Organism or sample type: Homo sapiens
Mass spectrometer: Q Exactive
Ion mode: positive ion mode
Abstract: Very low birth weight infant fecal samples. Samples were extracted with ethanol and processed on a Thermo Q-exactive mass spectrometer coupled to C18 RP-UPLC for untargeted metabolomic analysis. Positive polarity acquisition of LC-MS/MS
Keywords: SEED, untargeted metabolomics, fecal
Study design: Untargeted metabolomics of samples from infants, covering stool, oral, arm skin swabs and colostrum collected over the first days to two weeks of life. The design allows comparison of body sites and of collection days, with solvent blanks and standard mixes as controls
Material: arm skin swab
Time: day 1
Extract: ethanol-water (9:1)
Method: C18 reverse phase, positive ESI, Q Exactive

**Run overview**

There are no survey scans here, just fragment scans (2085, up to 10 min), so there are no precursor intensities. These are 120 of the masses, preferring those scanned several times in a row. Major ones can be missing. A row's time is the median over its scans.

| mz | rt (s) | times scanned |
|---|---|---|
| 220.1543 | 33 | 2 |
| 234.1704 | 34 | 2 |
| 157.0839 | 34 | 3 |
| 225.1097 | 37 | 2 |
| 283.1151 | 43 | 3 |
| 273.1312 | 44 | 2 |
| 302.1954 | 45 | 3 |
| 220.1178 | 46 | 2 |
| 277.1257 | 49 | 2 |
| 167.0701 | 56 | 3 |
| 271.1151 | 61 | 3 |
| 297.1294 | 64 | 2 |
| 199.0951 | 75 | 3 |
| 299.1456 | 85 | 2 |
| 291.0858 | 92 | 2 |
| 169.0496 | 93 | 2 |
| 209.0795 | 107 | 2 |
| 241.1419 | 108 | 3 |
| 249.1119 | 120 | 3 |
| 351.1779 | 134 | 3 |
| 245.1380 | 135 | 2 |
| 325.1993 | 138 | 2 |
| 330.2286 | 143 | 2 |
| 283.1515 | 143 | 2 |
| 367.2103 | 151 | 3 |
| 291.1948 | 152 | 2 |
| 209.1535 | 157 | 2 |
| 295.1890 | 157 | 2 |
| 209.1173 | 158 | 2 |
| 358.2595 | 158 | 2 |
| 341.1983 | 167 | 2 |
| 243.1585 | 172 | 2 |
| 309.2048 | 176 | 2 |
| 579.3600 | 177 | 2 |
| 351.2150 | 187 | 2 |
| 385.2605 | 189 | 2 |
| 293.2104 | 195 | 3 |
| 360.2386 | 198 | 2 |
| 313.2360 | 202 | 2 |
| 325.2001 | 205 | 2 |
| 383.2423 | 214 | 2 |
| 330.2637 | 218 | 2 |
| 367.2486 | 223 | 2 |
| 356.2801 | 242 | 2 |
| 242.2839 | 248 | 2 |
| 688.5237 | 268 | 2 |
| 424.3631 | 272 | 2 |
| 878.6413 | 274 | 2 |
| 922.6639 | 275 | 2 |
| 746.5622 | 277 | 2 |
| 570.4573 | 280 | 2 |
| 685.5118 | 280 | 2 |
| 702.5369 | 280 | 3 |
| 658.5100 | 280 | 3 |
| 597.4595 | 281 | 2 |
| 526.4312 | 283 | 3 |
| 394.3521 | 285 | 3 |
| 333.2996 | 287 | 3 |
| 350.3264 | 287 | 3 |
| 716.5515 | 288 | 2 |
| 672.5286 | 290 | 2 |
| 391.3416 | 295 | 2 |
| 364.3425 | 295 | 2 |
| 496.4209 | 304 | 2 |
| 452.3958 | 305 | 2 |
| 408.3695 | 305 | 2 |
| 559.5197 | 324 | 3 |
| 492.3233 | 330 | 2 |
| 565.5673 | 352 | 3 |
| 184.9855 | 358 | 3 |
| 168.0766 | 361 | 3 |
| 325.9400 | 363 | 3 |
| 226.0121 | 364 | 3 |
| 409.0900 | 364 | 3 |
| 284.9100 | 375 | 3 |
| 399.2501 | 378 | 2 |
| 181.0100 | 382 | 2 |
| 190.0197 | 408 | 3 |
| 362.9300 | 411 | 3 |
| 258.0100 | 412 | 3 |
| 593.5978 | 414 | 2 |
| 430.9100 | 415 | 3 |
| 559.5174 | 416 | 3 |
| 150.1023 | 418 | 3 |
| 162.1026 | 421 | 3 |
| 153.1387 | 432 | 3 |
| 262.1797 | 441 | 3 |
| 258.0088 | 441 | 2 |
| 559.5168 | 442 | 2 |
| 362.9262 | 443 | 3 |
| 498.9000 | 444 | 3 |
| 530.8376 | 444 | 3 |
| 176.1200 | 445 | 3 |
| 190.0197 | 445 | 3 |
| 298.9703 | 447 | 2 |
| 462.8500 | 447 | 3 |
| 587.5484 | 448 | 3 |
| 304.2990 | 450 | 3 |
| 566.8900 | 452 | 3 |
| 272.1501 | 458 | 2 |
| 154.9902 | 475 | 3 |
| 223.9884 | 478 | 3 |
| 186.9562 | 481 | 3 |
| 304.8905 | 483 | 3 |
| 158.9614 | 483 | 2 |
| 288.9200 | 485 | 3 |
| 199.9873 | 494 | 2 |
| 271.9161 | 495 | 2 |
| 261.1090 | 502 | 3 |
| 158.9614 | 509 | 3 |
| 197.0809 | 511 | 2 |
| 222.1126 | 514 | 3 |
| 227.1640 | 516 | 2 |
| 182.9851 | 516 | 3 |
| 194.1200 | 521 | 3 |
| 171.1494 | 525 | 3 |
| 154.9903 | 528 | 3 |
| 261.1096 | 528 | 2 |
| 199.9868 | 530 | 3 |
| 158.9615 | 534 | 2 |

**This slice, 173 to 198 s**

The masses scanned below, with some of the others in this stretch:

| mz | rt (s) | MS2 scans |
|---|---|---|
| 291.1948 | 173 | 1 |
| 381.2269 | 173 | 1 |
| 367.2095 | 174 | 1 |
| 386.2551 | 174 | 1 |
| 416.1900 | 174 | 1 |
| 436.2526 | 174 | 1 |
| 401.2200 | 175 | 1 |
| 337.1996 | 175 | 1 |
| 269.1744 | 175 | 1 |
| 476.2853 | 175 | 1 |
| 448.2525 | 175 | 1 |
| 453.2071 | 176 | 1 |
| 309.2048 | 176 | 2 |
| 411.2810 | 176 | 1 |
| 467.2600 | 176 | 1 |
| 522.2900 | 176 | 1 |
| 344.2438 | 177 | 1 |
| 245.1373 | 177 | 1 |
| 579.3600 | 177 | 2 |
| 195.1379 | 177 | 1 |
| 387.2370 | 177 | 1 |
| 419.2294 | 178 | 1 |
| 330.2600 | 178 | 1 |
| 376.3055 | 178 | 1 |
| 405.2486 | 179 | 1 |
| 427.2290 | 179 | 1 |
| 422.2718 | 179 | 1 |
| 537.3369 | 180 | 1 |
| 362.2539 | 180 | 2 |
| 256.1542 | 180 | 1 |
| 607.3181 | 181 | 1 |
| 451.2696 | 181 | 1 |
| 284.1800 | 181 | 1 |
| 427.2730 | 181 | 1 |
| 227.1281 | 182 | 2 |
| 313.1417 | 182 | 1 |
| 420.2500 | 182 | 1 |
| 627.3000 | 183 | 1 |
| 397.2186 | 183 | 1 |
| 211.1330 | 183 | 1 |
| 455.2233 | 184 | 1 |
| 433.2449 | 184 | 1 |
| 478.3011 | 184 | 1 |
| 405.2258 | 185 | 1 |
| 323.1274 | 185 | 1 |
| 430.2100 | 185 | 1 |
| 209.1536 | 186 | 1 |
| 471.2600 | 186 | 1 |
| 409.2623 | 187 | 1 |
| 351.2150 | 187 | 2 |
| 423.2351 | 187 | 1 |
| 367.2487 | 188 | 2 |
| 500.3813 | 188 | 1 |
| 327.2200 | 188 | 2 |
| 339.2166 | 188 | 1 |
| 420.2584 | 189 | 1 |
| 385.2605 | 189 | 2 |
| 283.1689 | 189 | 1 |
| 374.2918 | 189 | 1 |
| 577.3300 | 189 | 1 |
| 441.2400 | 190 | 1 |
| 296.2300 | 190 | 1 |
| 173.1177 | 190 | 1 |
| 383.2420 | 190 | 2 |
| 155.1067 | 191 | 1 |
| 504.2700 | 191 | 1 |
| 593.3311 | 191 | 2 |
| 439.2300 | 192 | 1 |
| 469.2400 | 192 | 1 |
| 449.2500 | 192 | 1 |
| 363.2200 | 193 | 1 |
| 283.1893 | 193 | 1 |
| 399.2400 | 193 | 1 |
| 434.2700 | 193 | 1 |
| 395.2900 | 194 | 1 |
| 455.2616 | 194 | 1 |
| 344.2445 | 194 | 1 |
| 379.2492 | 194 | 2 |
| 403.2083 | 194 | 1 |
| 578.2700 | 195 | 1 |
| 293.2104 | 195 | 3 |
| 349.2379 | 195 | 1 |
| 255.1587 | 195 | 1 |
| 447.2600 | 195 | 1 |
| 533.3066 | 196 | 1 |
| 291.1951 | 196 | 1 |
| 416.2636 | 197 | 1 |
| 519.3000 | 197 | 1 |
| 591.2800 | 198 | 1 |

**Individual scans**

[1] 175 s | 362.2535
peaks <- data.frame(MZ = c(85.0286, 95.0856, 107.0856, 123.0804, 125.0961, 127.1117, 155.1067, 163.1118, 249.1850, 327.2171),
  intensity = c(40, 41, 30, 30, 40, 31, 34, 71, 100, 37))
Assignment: C18H36NO6+; most likely C18H32O6 as [M+NH4]+. No structure assigned. Estimated probability 0.81.
Peak assignments: 85.0286: C4H5O2+; 95.0856: C7H11+; 107.0856: C8H11+; 127.1117: C8H15O+; 155.1067: C9H15O2+; 163.1118: C11H15O+; 249.1850: C16H25O2+; 327.2171: C18H31O5+ (H2O + NH3 lost)

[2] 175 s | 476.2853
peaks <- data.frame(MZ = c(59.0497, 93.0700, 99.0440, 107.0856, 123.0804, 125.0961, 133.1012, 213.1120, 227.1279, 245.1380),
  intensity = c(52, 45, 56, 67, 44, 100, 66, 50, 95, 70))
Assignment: C23H42NO9+; most likely C23H38O9 as [M+NH4]+. No structure assigned. This scan alone may not settle the call. Estimated probability 0.71.
Peak assignments: 59.0497: C3H7O+; 93.0700: C7H9+; 99.0440: C5H7O2+; 107.0856: C8H11+; 133.1012: C10H13+; 213.1120: C11H17O4+; 227.1279: C12H19O4+; 245.1380: C12H21O5+

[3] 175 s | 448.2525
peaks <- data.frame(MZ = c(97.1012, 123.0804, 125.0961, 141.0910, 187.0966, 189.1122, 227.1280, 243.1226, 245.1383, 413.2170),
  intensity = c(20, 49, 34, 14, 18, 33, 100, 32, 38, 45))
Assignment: Tentative composition C21H38NO9+.
Peak assignments: 97.1012: C7H13+; 141.0910: C8H13O2+; 187.0966: C9H15O4+; 189.1122: C9H17O4+; 227.1280: C12H19O4+; 243.1226: C12H19O5+; 245.1383: C12H21O5+; 413.2170: C21H33O8+ (H2O + NH3 lost)

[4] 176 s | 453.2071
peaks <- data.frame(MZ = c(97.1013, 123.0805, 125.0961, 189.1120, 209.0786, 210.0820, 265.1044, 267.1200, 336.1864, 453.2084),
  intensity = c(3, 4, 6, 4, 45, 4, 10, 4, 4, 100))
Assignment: C21H34NaO9+; most likely C21H34O9 as [M+Na]+. No structure assigned. Estimated probability 0.88.
Peak assignments: 97.1013: C7H13+; 189.1120: C9H17O4+; 209.0786: C9H14NaO4+; 265.1044: C12H18NaO5+; 267.1200: C12H20NaO5+; 453.2084: precursor

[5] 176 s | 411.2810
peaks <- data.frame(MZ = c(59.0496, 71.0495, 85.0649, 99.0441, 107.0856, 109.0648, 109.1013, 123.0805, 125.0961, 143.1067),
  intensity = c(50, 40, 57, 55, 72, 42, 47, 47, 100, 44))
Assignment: Small ions: 109.1013 C8H13+, 107.0856 C8H11+, 71.0495 C4H7O+, 59.0496 C3H7O+.

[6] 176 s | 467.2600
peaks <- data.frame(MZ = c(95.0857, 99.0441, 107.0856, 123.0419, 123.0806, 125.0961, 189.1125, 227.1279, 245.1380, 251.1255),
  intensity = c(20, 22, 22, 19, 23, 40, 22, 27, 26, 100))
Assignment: Tentative composition C23H40NaO8+. The call may need more than this one scan. Estimated probability 0.64.
Peak assignments: 95.0857: C7H11+; 99.0441: C5H7O2+; 107.0856: C8H11+; 123.0419: C5H8NaO2+; 189.1125: C9H17O4+; 227.1279: C12H19O4+; 245.1380: C12H21O5+; 251.1255: C12H20NaO4+

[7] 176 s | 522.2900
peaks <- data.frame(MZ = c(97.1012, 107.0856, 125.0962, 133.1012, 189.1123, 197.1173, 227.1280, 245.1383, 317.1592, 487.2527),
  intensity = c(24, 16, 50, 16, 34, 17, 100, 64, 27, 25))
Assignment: Tentative composition C24H44NO11+.
Peak assignments: 97.1012: C7H13+; 107.0856: C8H11+; 133.1012: C10H13+; 189.1123: C9H17O4+; 197.1173: C11H17O3+; 227.1280: C12H19O4+; 245.1383: C12H21O5+; 317.1592: C15H25O7+; 487.2527: C24H39O10+ (H2O + NH3 lost)

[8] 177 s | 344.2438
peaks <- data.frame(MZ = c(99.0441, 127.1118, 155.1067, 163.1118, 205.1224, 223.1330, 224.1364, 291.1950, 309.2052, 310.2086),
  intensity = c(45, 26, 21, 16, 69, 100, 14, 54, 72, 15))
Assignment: C18H34NO5+; most likely C18H30O5 as [M+NH4]+. No structure assigned. Estimated probability 0.90.
Peak assignments: 99.0441: C5H7O2+; 127.1118: C8H15O+; 155.1067: C9H15O2+; 163.1118: C11H15O+; 291.1950: C18H27O3+ (2 H2O + NH3 lost); 309.2052: C18H29O4+ (H2O + NH3 lost)

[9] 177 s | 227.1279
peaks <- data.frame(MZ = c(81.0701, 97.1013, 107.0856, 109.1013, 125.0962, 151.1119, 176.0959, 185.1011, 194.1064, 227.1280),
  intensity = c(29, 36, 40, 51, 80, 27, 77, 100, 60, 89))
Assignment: Composition C12H19O4+; not identified further. This scan alone may not settle the call. Estimated probability 0.97.
Peak assignments: 81.0701: C6H9+; 97.1013: C7H13+; 107.0856: C8H11+; 109.1013: C8H13+; 151.1119: C10H15O+ (C2H4O3 lost); 227.1280: precursor

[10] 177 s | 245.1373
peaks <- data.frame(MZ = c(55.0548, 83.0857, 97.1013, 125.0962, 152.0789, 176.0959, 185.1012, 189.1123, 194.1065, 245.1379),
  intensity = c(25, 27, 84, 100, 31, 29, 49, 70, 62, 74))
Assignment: Tentative composition C12H21O5+. Estimated probability 0.89.
Peak assignments: 55.0548: C4H7+; 83.0857: C6H11+; 97.1013: C7H13+; 189.1123: C9H17O4+ (C3H4O lost); 245.1379: precursor

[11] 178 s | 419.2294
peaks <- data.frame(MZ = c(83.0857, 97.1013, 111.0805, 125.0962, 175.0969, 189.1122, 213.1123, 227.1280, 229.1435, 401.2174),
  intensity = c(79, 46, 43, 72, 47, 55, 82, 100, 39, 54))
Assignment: Tentative composition C20H35O9+.
Peak assignments: 83.0857: C6H11+; 97.1013: C7H13+; 111.0805: C7H11O+; 175.0969: C8H15O4+; 189.1122: C9H17O4+; 213.1123: C11H17O4+; 227.1280: C12H19O4+; 229.1435: C12H21O4+; 401.2174: C20H33O8+ (H2O lost)

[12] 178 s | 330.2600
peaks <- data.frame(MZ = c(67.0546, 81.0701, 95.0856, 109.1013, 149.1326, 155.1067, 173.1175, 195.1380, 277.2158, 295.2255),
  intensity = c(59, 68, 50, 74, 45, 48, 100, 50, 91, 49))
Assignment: Small ions: 109.1013 C8H13+, 95.0856 C7H11+, 81.0701 C6H9+, 67.0546 C5H7+.

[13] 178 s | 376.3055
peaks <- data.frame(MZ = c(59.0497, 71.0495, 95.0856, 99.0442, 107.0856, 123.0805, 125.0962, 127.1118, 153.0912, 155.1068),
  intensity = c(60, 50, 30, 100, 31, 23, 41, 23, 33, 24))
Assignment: C20H42NO5+; most likely C20H38O5 as [M+NH4]+. No structure assigned. Estimated probability 0.81.
Peak assignments: 59.0497: C3H7O+; 71.0495: C4H7O+; 95.0856: C7H11+; 99.0442: C5H7O2+; 107.0856: C8H11+; 127.1118: C8H15O+; 153.0912: C9H13O2+; 155.1068: C9H15O2+

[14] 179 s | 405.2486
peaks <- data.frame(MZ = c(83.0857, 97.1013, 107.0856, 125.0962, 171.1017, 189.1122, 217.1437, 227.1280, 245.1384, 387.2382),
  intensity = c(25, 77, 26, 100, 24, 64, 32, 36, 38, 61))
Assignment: Tentative composition C20H37O8+.
Peak assignments: 83.0857: C6H11+; 97.1013: C7H13+; 107.0856: C8H11+; 171.1017: C9H15O3+; 189.1122: C9H17O4+; 217.1437: C11H21O4+; 227.1280: C12H19O4+; 245.1384: C12H21O5+; 387.2382: C20H35O7+ (H2O lost)

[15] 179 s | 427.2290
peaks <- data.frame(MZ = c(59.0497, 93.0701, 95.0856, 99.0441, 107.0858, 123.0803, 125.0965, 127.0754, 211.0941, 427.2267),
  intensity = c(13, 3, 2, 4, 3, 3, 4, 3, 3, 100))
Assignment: Small ions: 107.0858 C8H11+, 95.0856 C7H11+, 93.0701 C7H9+, 59.0497 C3H7O+. Tentative formulas, best first: C17H35N2O10+, score 0.17.

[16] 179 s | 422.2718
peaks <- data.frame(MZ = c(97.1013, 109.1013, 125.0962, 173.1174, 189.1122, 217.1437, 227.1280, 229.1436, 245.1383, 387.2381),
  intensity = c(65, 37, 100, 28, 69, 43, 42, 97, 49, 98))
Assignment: Small ions: 109.1013 C8H13+, 97.1013 C7H13+.

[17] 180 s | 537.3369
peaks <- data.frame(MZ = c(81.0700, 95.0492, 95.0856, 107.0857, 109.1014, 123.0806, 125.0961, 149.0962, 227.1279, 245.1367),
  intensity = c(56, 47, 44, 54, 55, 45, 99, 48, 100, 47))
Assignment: Small ions: 109.1014 C8H13+, 107.0857 C8H11+, 95.0856 C7H11+, 81.0700 C6H9+. Tentative formulas, best first: C29H49N2O5S+, score 0.11.

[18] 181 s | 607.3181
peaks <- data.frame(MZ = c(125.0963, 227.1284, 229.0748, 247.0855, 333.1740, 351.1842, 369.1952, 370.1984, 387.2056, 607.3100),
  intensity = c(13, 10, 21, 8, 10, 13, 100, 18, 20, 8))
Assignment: Tentative formulas, best first: C29H53O9P2+, score 0.11.

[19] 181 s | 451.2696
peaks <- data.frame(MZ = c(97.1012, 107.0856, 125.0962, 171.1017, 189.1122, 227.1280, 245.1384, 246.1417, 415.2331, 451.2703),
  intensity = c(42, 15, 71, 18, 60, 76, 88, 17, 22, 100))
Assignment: Tentative formulas, best first: C25H39O7+, score 0.86. If right, neutral C25H38O7, [M+H]+. If C25H39O7+: fragments: 245.1384 C12H21O5+, 227.1280 C12H19O4+, 189.1122 C9H17O4+, 171.1017 C9H15O3+, 107.0856 C8H11+, 97.1012 C7H13+.

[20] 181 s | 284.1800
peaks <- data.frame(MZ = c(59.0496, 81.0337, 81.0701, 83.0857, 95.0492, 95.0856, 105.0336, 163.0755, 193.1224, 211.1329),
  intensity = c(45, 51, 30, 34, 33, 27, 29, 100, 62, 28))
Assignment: Small ions: 95.0856 C7H11+, 83.0857 C6H11+, 81.0701 C6H9+, 59.0496 C3H7O+.

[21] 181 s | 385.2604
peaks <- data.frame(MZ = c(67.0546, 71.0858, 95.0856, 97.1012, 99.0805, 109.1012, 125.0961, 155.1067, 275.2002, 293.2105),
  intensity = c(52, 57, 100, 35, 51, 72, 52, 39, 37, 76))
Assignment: Tentative composition C21H37O6+. Estimated probability 0.74.
Peak assignments: 67.0546: C5H7+; 71.0858: C5H11+; 95.0856: C7H11+; 97.1012: C7H13+; 99.0805: C6H11O+; 109.1012: C8H13+; 155.1067: C9H15O2+; 275.2002: C18H27O2+; 293.2105: C18H29O3+ (C3H8O3 lost)

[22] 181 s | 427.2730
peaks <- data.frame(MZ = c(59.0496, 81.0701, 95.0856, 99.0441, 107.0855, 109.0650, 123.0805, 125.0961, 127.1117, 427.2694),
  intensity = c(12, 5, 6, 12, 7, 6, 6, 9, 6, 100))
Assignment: Small ions: 107.0855 C8H11+, 95.0856 C7H11+, 81.0701 C6H9+, 59.0496 C3H7O+.

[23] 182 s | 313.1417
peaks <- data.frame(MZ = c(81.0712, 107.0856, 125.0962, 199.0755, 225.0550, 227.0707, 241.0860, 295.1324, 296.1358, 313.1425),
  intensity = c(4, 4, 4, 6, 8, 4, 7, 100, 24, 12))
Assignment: C19H21O4+; most likely C19H20O4 as [M+H]+. No structure assigned. Estimated probability 0.85.
Peak assignments: 199.0755: C13H11O2+; 225.0550: C14H9O3+ (C5H12O lost); 227.0707: C14H11O3+ (C5H10O lost); 241.0860: C15H13O3+ (C4H8O lost); 295.1324: C19H19O3+ (H2O lost); 313.1425: precursor

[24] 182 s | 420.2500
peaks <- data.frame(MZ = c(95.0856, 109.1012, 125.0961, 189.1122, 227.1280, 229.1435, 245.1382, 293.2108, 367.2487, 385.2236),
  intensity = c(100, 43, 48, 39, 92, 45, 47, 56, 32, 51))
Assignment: Small ions: 109.1012 C8H13+, 95.0856 C7H11+. Tentative formulas, best first: C20H39NO6P+, score 0.20; C22H34N3O5+, score 0.14.

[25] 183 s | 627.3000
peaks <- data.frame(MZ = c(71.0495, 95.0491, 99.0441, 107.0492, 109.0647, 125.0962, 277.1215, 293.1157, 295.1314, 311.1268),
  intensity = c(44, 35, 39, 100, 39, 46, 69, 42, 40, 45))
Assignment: Tentative composition C38H43O8+. This scan alone may not settle the call. Estimated probability 0.54.
Peak assignments: 71.0495: C4H7O+; 95.0491: C6H7O+; 99.0441: C5H7O2+; 107.0492: C7H7O+; 109.0647: C7H9O+; 277.1215: C19H17O2+; 293.1157: C19H17O3+; 295.1314: C19H19O3+; 311.1268: C19H19O4+

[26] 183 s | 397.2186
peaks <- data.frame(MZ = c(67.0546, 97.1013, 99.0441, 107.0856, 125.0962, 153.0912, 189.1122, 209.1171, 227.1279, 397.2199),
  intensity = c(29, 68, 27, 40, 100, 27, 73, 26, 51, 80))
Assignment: Small ions: 107.0856 C8H11+, 97.1013 C7H13+, 67.0546 C5H7+. Tentative formulas, best first: C19H34NaO7+, score 0.10.

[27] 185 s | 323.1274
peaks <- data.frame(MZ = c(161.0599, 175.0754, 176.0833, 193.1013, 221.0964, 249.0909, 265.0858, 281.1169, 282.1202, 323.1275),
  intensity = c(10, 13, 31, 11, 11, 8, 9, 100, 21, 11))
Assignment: Composition C20H19O4+; not identified further. Estimated probability 0.99.
Peak assignments: 161.0599: C10H9O2+; 175.0754: C11H11O2+; 176.0833: C11H12O2+•; 193.1013: C15H13+; 221.0964: C16H13O+; 249.0909: C17H13O2+ (C3H6O2 lost); 265.0858: C17H13O3+ (C3H6O lost); 281.1169: C18H17O3+ (C2H2O lost); 323.1275: precursor

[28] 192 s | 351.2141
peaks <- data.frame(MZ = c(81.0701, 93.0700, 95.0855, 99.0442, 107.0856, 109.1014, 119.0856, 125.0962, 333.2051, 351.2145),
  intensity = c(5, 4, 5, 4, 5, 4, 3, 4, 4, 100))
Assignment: C20H31O5+; most likely C20H30O5 as [M+H]+. No structure assigned. Estimated probability 0.76.
Peak assignments: 81.0701: C6H9+; 93.0700: C7H9+; 95.0855: C7H11+; 99.0442: C5H7O2+; 107.0856: C8H11+; 109.1014: C8H13+; 119.0856: C9H11+; 333.2051: C20H29O4+ (H2O lost); 351.2145: precursor

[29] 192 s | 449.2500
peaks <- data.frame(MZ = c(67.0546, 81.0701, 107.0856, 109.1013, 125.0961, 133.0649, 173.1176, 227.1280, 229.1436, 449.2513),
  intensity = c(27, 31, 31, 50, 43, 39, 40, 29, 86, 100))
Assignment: Tentative composition C23H38NaO7+. This scan alone may not settle the call. Estimated probability 0.62.
Peak assignments: 67.0546: C5H7+; 81.0701: C6H9+; 107.0856: C8H11+; 109.1013: C8H13+; 133.0649: C9H9O+; 173.1176: C9H17O3+; 227.1280: C12H19O4+; 229.1436: C12H21O4+; 449.2513: precursor

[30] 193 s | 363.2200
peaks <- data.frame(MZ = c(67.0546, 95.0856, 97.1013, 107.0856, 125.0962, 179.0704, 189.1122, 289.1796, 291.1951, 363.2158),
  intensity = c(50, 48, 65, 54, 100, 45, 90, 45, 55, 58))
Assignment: Small ions: 107.0856 C8H11+, 97.1013 C7H13+, 95.0856 C7H11+, 67.0546 C5H7+. Tentative formulas, best first: C18H35O5S+, score 0.13.

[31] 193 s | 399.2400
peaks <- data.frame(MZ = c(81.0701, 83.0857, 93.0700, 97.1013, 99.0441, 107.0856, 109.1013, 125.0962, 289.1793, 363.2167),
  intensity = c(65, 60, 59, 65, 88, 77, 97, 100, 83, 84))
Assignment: Tentative composition C21H35O7+. Estimated probability 0.74.
Peak assignments: 81.0701: C6H9+; 83.0857: C6H11+; 93.0700: C7H9+; 97.1013: C7H13+; 99.0441: C5H7O2+; 107.0856: C8H11+; 109.1013: C8H13+; 289.1793: C18H25O3+; 363.2167: C21H31O5+ (2 H2O lost)

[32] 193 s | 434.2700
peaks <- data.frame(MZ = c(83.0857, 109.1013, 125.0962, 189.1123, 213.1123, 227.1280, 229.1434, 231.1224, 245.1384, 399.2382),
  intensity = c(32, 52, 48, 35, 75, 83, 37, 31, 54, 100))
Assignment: Small ions: 109.1013 C8H13+, 83.0857 C6H11+.

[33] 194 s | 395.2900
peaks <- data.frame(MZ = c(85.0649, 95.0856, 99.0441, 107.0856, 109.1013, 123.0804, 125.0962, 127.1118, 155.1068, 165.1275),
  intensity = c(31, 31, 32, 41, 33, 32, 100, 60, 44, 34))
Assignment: Small ions: 109.1013 C8H13+, 107.0856 C8H11+, 95.0856 C7H11+.

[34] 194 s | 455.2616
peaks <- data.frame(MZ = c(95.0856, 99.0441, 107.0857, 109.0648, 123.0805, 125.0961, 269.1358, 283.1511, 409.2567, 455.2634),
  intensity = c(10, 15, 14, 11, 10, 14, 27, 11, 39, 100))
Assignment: Tentative composition C22H40NaO8+. This ion alone may not settle the call. Estimated probability 0.56.
Peak assignments: 95.0856: C7H11+; 99.0441: C5H7O2+; 107.0857: C8H11+; 109.0648: C7H9O+; 269.1358: C12H22NaO5+; 283.1511: C13H24NaO5+; 409.2567: C21H38NaO6+ (CH2O2 lost); 455.2634: precursor

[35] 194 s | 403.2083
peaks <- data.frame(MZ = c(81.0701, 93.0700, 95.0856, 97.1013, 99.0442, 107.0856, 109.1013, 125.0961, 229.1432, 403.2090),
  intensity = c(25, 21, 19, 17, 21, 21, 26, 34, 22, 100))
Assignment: Tentative composition C21H32NaO6+. This ion alone may not settle the call. Estimated probability 0.86.
Peak assignments: 81.0701: C6H9+; 93.0700: C7H9+; 95.0856: C7H11+; 97.1013: C7H13+; 99.0442: C5H7O2+; 107.0856: C8H11+; 109.1013: C8H13+; 229.1432: C12H21O4+; 403.2090: precursor

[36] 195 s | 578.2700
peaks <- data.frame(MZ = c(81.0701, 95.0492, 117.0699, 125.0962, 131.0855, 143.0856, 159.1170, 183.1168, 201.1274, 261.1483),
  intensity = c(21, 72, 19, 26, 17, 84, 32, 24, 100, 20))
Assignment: Small ions: 159.1170 C12H15+, 143.0856 C11H11+, 131.0855 C10H11+, 117.0699 C9H9+, 81.0701 C6H9+.

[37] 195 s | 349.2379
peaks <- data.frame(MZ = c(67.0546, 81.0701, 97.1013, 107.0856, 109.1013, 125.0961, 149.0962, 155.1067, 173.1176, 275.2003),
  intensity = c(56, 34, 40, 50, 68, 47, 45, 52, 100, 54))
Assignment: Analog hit: FA 18:4;O | [M+H]+ | delta +56.0262 | +C3H4O. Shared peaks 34, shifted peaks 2. Ion C21H33O4+, neutral C21H32O4. The link is tentative.
Peak assignments: 67.0546: C5H7+; 81.0701: C6H9+; 97.1013: C7H13+; 107.0856: C8H11+; 109.1013: C8H13+; 149.0962: C10H13O+; 155.1067: C9H15O2+; 275.2003: C18H27O2+ (C3H6O2 lost)

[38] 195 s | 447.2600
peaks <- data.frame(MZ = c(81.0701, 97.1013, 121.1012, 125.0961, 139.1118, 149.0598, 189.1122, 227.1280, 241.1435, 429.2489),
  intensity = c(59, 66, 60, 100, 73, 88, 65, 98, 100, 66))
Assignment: Tentative composition C22H39O9+.
Peak assignments: 81.0701: C6H9+; 97.1013: C7H13+; 139.1118: C9H15O+; 149.0598: C9H9O2+; 189.1122: C9H17O4+; 227.1280: C12H19O4+; 241.1435: C13H21O4+; 429.2489: C22H37O8+ (H2O lost)

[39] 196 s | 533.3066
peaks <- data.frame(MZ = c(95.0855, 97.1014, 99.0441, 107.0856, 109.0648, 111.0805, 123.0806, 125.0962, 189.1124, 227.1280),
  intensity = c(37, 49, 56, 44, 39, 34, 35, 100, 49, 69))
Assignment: Small ions: 107.0856 C8H11+, 97.1014 C7H13+, 95.0855 C7H11+. Tentative formulas, best first: C25H45N2O10+, score 0.15.

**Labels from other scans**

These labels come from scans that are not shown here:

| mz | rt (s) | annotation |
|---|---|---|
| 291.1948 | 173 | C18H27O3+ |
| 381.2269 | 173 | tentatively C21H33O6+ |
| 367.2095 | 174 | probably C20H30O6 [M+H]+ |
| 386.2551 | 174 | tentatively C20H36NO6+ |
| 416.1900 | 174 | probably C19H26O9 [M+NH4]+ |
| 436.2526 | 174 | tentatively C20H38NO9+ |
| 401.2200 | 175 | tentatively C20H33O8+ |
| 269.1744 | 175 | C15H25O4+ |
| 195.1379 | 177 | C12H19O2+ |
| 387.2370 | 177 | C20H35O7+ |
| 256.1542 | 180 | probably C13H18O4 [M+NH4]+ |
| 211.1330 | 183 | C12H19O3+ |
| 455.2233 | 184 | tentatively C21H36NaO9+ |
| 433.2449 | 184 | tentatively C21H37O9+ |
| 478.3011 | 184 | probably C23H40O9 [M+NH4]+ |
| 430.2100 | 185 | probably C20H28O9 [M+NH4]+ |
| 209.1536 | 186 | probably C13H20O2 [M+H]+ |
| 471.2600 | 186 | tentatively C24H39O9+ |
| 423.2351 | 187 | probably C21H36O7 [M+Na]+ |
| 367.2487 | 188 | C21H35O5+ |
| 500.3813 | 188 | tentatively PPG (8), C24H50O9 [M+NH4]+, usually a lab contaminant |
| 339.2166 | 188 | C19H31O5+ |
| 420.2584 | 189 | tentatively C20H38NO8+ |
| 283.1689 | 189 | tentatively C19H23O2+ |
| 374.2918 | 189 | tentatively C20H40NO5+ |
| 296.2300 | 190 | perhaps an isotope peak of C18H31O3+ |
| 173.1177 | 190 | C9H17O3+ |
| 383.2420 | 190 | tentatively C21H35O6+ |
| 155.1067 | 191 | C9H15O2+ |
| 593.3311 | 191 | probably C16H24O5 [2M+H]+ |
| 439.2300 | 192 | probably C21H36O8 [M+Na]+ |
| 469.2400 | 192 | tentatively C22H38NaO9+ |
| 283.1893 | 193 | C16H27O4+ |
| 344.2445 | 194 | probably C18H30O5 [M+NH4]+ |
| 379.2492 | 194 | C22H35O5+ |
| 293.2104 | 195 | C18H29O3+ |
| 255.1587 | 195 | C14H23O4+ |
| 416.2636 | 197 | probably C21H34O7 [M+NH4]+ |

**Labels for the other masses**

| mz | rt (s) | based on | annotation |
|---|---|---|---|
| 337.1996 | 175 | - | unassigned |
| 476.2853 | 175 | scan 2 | probably C23H38O9 [M+NH4]+ |
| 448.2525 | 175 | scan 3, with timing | probably [M+NH4]+ of the molecule that gives 453.2071 (C21H34O9) |
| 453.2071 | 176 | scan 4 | probably C21H34O9 [M+Na]+ |
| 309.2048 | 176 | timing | probably [M+H-2H2O]+ of the molecule that gives 362.2539 (C18H32O6) |
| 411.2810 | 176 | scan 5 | unassigned |
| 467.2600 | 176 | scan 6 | tentatively C23H40NaO8+ |
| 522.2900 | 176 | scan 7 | tentatively C24H44NO11+ |
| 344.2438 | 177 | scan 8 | probably C18H30O5 [M+NH4]+ |
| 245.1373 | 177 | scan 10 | tentatively C12H21O5+ |
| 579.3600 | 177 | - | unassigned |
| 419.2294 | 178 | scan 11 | tentatively C20H35O9+ |
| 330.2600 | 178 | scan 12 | unassigned |
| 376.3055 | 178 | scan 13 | probably C20H38O5 [M+NH4]+ |
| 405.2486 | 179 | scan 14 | tentatively C20H37O8+ |
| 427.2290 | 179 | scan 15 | unassigned |
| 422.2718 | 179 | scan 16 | unassigned |
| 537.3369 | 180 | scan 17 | unassigned |
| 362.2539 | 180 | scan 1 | probably C18H32O6 [M+NH4]+ |
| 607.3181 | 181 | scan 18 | unassigned |
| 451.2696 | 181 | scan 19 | unassigned |
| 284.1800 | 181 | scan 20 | unassigned |
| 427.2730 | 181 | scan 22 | unassigned |
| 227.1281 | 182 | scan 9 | probably C12H19O4+ |
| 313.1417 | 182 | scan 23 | probably C19H20O4 [M+H]+ |
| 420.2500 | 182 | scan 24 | unassigned |
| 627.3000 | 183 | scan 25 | tentatively C38H43O8+ |
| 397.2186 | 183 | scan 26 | unassigned |
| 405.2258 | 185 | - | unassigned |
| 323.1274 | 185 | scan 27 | C20H19O4+ |
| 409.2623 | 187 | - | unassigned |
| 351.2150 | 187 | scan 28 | probably C20H30O5 [M+H]+ |
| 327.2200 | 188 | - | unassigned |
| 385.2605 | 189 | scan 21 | tentatively C21H37O6+ |
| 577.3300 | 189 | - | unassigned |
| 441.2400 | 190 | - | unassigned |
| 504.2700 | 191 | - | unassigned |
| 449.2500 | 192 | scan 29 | tentatively C23H38NaO7+ |
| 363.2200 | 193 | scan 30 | unassigned |
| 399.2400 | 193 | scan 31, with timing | probably [M+H]+ of the molecule that gives 416.2636 (C21H34O7) |
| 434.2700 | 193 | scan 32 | unassigned |
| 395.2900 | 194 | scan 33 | unassigned |
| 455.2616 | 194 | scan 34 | tentatively C22H40NaO8+ |
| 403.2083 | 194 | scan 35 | tentatively C21H32NaO6+ |
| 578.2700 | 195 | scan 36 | unassigned |
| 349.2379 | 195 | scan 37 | probably C21H32O4 [M+H]+ |
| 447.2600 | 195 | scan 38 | tentatively C22H39O9+ |
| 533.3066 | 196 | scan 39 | unassigned |
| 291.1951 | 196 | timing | probably [M+H-2H2O]+ of the molecule that gives 344.2445 (C18H30O5) |
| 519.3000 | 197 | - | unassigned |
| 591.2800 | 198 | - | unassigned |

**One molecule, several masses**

- At 176 s, 2 masses probably come from one molecule, C21H34O9: 453.2071 [M+Na]+ and 448.2525 [M+NH4]+.
- At 180 s, 2 masses probably come from one molecule, C18H32O6: 362.2539 [M+NH4]+ and 309.2048 [M+H-2H2O]+.
- At 194 s, 2 masses probably come from one molecule, C18H30O5: 344.2445 [M+NH4]+ and 291.1951 [M+H-2H2O]+.
- At 197 s, 2 masses probably come from one molecule, C21H34O7: 416.2636 [M+NH4]+ and 399.2400 [M+H]+.